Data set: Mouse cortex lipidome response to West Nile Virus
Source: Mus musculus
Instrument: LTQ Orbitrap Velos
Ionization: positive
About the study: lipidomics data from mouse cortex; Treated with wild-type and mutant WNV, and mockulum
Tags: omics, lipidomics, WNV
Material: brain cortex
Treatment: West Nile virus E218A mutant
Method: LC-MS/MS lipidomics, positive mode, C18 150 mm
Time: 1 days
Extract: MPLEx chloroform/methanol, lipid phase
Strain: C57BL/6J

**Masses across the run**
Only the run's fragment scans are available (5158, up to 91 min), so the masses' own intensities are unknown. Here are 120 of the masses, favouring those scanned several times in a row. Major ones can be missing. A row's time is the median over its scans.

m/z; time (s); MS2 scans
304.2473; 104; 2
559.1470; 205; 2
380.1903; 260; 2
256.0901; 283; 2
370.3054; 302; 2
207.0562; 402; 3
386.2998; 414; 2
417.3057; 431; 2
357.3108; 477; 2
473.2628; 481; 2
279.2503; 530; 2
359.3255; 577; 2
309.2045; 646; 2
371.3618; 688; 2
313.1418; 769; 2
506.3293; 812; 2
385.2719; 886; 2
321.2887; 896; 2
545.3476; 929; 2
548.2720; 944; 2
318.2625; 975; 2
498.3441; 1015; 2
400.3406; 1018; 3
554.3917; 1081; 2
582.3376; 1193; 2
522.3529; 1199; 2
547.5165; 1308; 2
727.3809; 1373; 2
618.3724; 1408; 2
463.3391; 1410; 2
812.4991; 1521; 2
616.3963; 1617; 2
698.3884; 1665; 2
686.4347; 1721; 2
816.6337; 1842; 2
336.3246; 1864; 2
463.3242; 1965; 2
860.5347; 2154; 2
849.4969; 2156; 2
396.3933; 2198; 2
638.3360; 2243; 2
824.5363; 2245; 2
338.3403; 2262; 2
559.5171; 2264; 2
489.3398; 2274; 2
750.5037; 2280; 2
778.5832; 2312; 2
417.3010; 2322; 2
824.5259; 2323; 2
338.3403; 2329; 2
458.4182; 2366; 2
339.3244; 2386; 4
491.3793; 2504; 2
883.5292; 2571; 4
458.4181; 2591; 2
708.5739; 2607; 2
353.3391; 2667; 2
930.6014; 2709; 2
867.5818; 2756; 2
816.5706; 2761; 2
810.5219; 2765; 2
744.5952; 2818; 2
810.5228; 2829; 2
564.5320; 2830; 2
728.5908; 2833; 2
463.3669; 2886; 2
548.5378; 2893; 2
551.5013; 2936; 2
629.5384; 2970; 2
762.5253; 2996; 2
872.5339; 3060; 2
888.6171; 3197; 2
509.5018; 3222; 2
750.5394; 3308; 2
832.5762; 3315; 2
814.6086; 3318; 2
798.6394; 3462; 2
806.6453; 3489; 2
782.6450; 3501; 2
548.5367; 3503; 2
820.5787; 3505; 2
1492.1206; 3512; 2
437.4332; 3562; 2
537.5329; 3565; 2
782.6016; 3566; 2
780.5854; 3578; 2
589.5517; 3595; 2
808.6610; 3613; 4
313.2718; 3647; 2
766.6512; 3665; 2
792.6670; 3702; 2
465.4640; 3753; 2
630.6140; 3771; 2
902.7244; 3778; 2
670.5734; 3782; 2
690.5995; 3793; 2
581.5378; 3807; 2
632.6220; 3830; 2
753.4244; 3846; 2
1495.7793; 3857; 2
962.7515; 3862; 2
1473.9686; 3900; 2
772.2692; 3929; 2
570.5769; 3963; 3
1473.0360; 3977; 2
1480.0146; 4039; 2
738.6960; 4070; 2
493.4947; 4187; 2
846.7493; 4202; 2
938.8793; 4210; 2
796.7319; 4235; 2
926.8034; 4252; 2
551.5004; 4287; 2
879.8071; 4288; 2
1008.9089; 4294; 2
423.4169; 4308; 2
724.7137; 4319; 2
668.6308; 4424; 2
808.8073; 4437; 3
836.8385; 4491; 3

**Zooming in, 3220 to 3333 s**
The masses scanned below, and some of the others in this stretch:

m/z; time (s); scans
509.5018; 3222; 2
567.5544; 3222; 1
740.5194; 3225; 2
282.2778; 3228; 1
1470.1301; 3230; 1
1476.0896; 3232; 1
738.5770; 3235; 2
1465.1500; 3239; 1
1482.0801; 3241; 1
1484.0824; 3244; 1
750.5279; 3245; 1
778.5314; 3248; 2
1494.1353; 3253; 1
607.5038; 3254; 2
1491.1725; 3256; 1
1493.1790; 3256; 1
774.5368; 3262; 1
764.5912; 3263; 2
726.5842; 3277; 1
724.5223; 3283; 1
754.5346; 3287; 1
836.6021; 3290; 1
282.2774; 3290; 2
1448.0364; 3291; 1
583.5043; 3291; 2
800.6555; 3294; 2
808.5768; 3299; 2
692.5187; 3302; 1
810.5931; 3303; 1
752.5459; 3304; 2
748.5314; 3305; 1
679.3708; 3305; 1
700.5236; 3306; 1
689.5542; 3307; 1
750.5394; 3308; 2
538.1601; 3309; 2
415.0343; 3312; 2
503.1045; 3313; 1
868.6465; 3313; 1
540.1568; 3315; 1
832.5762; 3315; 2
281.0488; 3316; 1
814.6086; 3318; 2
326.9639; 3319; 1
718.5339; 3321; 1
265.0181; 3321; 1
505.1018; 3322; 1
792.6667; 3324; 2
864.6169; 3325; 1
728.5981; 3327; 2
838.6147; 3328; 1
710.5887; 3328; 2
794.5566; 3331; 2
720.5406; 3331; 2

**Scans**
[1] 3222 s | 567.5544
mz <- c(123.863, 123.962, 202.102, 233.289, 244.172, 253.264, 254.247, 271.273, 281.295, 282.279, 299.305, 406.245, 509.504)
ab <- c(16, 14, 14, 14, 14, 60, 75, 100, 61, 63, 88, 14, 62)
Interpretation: Tentative formulas, best first: C34H71N4O2+ 0.44. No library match.

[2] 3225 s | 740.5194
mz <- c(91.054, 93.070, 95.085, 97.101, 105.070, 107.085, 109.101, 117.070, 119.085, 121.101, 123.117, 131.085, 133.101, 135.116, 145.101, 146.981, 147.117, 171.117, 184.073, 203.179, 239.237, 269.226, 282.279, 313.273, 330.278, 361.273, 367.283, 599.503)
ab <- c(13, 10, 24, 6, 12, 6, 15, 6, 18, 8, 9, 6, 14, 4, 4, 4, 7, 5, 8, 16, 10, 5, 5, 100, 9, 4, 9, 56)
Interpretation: Ion formula C41H75NO8P+; adduct and structure open. Confidence 1.00. Class: Glycerophospholipids.
Annotated peaks: 91.054 C7H7+; 93.070 C7H9+; 95.085 C7H11+; 97.101 C7H13+; 105.070 C8H9+; 107.085 C8H11+; 109.101 C8H13+; 117.070 C9H9+; 119.085 C9H11+; 121.101 C9H13+; 123.117 C9H15+; 131.085 C10H11+; 133.101 C10H13+; 145.101 C11H13+; 147.117 C11H15+; 171.117 C13H15+; 184.073 C5H15NO4P+; 203.179 C15H23+; 239.237 C16H31O+; 269.226 C20H29+; 282.279 C18H36NO+; 313.273 C19H37O3+; 330.278 C22H36NO+; 361.273 C23H37O3+; 367.283 C22H39O4+; 599.503 C39H67O4+ loss of C2H8NO4P

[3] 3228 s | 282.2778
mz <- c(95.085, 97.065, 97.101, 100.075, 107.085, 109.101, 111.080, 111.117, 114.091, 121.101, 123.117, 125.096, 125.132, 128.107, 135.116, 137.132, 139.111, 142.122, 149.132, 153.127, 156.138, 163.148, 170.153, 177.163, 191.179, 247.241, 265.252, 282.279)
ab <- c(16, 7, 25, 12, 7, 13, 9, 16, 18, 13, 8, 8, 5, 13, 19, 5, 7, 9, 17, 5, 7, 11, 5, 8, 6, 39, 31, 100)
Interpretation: Tentatively the lipid FA 18:1 amide (C18H35NO, [M+H]+). Confidence 0.53.
Annotated peaks: 95.085 C7H11+ loss of C11H25NO; 97.065 C6H9O+ loss of C12H27N; 97.101 C7H13+ loss of C11H23NO; 100.075 C5H10NO+ loss of C13H26; 107.085 C8H11+; 109.101 C8H13+ loss of C10H23NO; 111.080 C7H11O+ loss of C11H25N; 111.117 C8H15+ loss of C10H21NO; 114.091 C6H12NO+ loss of C12H24; 121.101 C9H13+; 123.117 C9H15+ loss of C9H21NO; 125.096 C8H13O+ loss of C10H23N; 125.132 C9H17+ loss of C9H19NO; 128.107 C7H14NO+ loss of C11H22; 135.116 C10H15+; 137.132 C10H17+ loss of C8H19NO; 139.111 C9H15O+ loss of C9H21N; 142.122 C8H16NO+ loss of C10H20; 149.132 C11H17+; 153.127 C10H17O+ loss of C8H19N; 156.138 C9H18NO+ loss of C9H18; 170.153 C10H20NO+ loss of C8H16; 247.241 C18H31+ loss of H2O + NH3; 265.252 C18H33O+ loss of NH3; 282.279 precursor

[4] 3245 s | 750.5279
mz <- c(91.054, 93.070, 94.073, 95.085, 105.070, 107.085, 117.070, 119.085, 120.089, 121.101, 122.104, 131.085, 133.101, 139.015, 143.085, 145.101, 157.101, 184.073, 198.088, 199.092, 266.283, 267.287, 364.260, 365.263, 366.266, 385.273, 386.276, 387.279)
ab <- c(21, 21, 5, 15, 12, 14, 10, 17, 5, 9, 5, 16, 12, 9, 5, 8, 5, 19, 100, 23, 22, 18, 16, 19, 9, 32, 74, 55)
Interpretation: Low-mass fragments fit 145.101 C11H13+, 143.085 C11H11+, 133.101 C10H13+, 131.085 C10H11+, 121.101 C9H13+, 119.085 C9H11+, 117.070 C9H9+, 107.085 C8H11+, 105.070 C8H9+, 95.085 C7H11+, 93.070 C7H9+, 91.054 C7H7+. Possible markers: 91.054 (benzyl or tropylium). No formula scored well. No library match.

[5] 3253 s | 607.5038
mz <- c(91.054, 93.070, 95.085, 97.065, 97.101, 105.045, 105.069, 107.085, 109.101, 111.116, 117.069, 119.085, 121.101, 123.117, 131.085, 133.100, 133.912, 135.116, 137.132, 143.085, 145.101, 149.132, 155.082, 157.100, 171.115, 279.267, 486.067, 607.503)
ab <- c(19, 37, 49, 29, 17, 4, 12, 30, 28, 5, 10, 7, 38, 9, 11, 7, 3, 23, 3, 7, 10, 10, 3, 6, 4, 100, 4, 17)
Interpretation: Best ion formula, uncertain: C41H67O3+.
Annotated peaks: 91.054 C7H7+; 93.070 C7H9+; 95.085 C7H11+; 97.065 C6H9O+; 97.101 C7H13+; 105.069 C8H9+; 107.085 C8H11+; 109.101 C8H13+; 111.116 C8H15+; 117.069 C9H9+; 119.085 C9H11+; 121.101 C9H13+; 123.117 C9H15+; 131.085 C10H11+; 133.100 C10H13+; 135.116 C10H15+; 143.085 C11H11+; 145.101 C11H13+; 149.132 C11H17+; 157.100 C12H13+; 279.267 C19H35O+; 607.503 precursor

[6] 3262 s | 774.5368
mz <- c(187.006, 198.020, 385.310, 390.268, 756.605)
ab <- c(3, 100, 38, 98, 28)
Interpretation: Ion formula C45H77NO7P+; adduct and structure open. This scan alone may not settle the call. Confidence 0.92.
Annotated peaks: 385.310 C26H41O2+

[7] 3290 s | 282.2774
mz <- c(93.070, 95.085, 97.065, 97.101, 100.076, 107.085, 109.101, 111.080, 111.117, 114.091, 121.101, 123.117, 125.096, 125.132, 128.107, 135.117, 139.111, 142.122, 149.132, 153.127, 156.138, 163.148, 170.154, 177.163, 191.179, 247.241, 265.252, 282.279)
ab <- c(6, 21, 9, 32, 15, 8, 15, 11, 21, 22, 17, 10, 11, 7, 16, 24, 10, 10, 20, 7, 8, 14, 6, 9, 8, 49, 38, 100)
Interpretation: Tentatively the lipid FA 18:1 amide (C18H35NO, [M+H]+). Confidence 0.53.
Annotated peaks: 93.070 C7H9+; 95.085 C7H11+ loss of C11H25NO; 97.065 C6H9O+ loss of C12H27N; 97.101 C7H13+ loss of C11H23NO; 100.076 C5H10NO+ loss of C13H26; 107.085 C8H11+; 109.101 C8H13+ loss of C10H23NO; 111.080 C7H11O+ loss of C11H25N; 111.117 C8H15+ loss of C10H21NO; 114.091 C6H12NO+ loss of C12H24; 121.101 C9H13+; 123.117 C9H15+ loss of C9H21NO; 125.096 C8H13O+ loss of C10H23N; 125.132 C9H17+ loss of C9H19NO; 128.107 C7H14NO+ loss of C11H22; 135.117 C10H15+; 139.111 C9H15O+ loss of C9H21N; 142.122 C8H16NO+ loss of C10H20; 149.132 C11H17+; 153.127 C10H17O+ loss of C8H19N; 156.138 C9H18NO+ loss of C9H18; 170.154 C10H20NO+ loss of C8H16; 247.241 C18H31+ loss of H2O + NH3; 265.252 C18H33O+ loss of NH3; 282.279 precursor

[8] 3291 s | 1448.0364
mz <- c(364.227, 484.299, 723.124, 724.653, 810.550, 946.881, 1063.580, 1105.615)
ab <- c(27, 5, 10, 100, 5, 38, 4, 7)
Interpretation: Ion formula C82H149N2O14P2+; adduct and structure open. Another ion of the same compound would help confirm this. Much of the strong signal is not assigned to this ion.

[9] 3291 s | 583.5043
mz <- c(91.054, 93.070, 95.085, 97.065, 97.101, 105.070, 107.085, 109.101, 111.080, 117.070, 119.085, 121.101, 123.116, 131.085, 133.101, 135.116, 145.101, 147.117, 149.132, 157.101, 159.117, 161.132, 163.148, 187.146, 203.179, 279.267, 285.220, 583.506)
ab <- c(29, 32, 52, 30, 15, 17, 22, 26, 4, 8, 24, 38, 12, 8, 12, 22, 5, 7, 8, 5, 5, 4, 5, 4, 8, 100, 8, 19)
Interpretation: Best ion formula, uncertain: C39H67O3+. Confidence 0.51.
Annotated peaks: 91.054 C7H7+; 93.070 C7H9+; 95.085 C7H11+; 97.065 C6H9O+; 97.101 C7H13+; 105.070 C8H9+; 107.085 C8H11+; 109.101 C8H13+; 111.080 C7H11O+; 117.070 C9H9+; 119.085 C9H11+; 121.101 C9H13+; 123.116 C9H15+; 131.085 C10H11+; 133.101 C10H13+; 135.116 C10H15+; 145.101 C11H13+; 147.117 C11H15+; 149.132 C11H17+; 157.101 C12H13+; 159.117 C12H15+; 161.132 C12H17+; 163.148 C12H19+; 203.179 C15H23+; 279.267 C19H35O+; 285.220 C20H29O+; 583.506 precursor

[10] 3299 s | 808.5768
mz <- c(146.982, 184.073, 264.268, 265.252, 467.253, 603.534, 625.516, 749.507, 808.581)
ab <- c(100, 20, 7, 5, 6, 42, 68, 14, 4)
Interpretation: Best ion formula, uncertain: C44H84NNaO8P+. Confidence 0.77.
Annotated peaks: 146.982 C2H5NaO4P+; 264.268 C18H34N+; 265.252 C18H33O+; 467.253 C23H41NaO6P+; 749.507 C41H75NaO8P+ loss of C3H9N; 808.581 precursor

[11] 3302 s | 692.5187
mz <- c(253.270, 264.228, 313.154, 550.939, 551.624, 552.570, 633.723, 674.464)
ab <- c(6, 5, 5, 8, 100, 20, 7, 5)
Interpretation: Best ion formula, uncertain: C37H75NO8P+. Much of the strong signal is not assigned to this ion.

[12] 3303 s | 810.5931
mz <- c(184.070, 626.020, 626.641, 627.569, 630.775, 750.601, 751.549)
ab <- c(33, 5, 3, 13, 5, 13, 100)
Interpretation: Tentatively the lipid PC 38:4 (C46H84NO8P, [M+H]+). This scan alone may not settle the call. Confidence 0.65.
Annotated peaks: 627.569 C42H75O3+ loss of C4H10NO5P; 751.549 C43H78NO7P+•

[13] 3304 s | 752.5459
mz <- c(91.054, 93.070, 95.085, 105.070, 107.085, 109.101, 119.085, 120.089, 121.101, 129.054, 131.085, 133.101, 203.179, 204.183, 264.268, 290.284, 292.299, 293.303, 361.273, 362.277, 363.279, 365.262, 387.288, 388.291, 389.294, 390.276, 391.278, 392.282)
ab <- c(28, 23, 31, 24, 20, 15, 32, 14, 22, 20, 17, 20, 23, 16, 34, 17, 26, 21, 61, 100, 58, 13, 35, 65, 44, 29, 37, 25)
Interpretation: Best ion formula, uncertain: C43H77NO7P+. What was isolated is the M+2 isotope of that ion. Confidence 0.85.

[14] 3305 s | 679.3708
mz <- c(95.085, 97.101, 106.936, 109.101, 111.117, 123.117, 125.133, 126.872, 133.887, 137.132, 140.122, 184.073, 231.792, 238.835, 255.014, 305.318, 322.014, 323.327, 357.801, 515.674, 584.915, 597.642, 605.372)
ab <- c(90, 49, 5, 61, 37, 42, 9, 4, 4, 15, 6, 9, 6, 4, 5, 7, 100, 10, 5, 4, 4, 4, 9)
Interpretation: Low-mass fragments fit 137.132 C10H17+, 125.133 C9H17+, 123.117 C9H15+, 111.117 C8H15+, 109.101 C8H13+, 97.101 C7H13+, 95.085 C7H11+. No formula scored well. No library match.

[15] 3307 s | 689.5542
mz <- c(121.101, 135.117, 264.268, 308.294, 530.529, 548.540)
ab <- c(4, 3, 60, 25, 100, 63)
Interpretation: Tentatively the lipid PE-Cer 36:1;O2 (C38H77N2O6P, [M+H]+). Confidence 0.56.
Annotated peaks: 264.268 C18H34N+; 308.294 C20H38NO+; 530.529 C36H68NO+; 548.540 C36H70NO2+ loss of C2H8NO4P

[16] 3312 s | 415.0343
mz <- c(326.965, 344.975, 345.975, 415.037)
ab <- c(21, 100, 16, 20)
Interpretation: Likely inorganic or metal-containing ion. Confidence 0.80.

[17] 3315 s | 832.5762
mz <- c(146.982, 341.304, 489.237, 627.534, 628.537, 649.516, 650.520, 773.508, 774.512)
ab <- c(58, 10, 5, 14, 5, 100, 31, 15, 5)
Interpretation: Best ion formula, uncertain: C46H84NNaO8P+. Confidence 0.77.
Annotated peaks: 146.982 C2H5NaO4P+; 341.304 C21H41O3+; 489.237 C25H39NaO6P+; 627.534 C41H71O4+; 773.508 C43H75NaO8P+ loss of C3H9N

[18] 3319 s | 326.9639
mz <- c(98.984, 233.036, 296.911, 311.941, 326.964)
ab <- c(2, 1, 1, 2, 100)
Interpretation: Likely inorganic or metal-containing ion. This scan alone may not settle the call. Confidence 0.74.

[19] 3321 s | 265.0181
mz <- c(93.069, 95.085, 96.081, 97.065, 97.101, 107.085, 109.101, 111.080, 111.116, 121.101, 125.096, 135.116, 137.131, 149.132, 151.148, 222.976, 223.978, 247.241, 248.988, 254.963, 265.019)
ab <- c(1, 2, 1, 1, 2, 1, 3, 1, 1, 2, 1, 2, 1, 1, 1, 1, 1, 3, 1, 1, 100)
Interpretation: No formula scored well. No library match.

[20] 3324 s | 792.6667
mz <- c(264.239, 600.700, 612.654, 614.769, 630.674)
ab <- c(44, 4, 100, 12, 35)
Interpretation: Likely the lipid HexCer 42:2;O2 (C48H91NO8, [M+H-H2O]+). This scan alone may not settle the call. Confidence 0.76.

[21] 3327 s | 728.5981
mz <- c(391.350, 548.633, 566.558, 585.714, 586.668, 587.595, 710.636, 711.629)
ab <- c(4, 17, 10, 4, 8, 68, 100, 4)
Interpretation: Ion formula C42H82NO8+; adduct and structure open. This scan alone may not settle the call. Much of the strong signal is not assigned to this ion.

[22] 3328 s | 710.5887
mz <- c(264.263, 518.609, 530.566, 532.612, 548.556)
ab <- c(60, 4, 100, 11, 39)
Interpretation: Likely the lipid HexCer 36:1;O2 (C42H81NO8, [M+H-H2O]+).

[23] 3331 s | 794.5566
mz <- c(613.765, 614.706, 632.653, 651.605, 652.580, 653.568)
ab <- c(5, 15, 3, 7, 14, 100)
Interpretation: Best ion formula, uncertain: C45H79NO8P+. What was isolated is the M+2 isotope of that ion.

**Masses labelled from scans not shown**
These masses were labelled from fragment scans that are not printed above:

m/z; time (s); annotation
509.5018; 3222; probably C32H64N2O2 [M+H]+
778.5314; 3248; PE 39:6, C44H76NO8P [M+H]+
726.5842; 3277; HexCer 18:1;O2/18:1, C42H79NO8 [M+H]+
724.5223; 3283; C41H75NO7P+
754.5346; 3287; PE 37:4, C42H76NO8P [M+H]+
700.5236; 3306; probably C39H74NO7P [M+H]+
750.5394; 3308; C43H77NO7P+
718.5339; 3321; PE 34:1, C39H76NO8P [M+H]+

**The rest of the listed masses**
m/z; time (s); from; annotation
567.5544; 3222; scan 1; unknown
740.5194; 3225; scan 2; C41H75NO8P+
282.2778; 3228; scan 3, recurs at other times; tentatively FA 18:1 amide, C18H35NO [M+H]+, usually a lab contaminant (perhaps background, or a peak's tail)
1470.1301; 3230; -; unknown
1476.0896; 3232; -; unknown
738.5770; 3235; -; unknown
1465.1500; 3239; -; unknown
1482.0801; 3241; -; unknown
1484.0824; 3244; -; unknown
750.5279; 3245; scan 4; unknown
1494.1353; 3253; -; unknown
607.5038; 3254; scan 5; tentatively C41H67O3+
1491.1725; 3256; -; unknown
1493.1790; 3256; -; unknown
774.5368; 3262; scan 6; probably C45H77NO7P+
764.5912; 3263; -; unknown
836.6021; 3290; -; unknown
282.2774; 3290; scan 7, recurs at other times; tentatively FA 18:1 amide, C18H35NO [M+H]+, usually a lab contaminant (perhaps background, or a peak's tail)
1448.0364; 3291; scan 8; probably C82H149N2O14P2+ (the spectrum may be mixed)
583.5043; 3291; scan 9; tentatively C39H67O3+
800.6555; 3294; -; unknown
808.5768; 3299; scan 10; tentatively C44H84NNaO8P+
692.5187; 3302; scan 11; tentatively C37H75NO8P+ (the spectrum may be mixed)
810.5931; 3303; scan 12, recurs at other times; tentatively PC 38:4, C46H84NO8P [M+H]+ (perhaps background, or a peak's tail)
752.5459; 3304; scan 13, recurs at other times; perhaps an isotope peak of C43H77NO7P+ (perhaps background, or a peak's tail)
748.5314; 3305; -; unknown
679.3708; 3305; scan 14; unknown
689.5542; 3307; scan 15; tentatively PE-Cer 36:1;O2, C38H77N2O6P [M+H]+
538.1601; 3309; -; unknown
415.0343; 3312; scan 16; probably an inorganic or metal-containing ion
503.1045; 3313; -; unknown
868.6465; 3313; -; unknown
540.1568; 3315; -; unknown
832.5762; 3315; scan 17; tentatively C46H84NNaO8P+
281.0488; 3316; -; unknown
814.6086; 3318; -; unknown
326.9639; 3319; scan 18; probably an inorganic or metal-containing ion
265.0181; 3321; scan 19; unknown
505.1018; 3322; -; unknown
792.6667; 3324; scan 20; likely HexCer 42:2;O2, C48H91NO8 [M+H-H2O]+
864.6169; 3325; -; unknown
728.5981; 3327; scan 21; probably C42H82NO8+ (the spectrum may be mixed)
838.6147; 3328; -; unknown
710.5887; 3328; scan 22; likely HexCer 36:1;O2, C42H81NO8 [M+H-H2O]+
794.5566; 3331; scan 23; perhaps an isotope peak of C45H79NO8P+
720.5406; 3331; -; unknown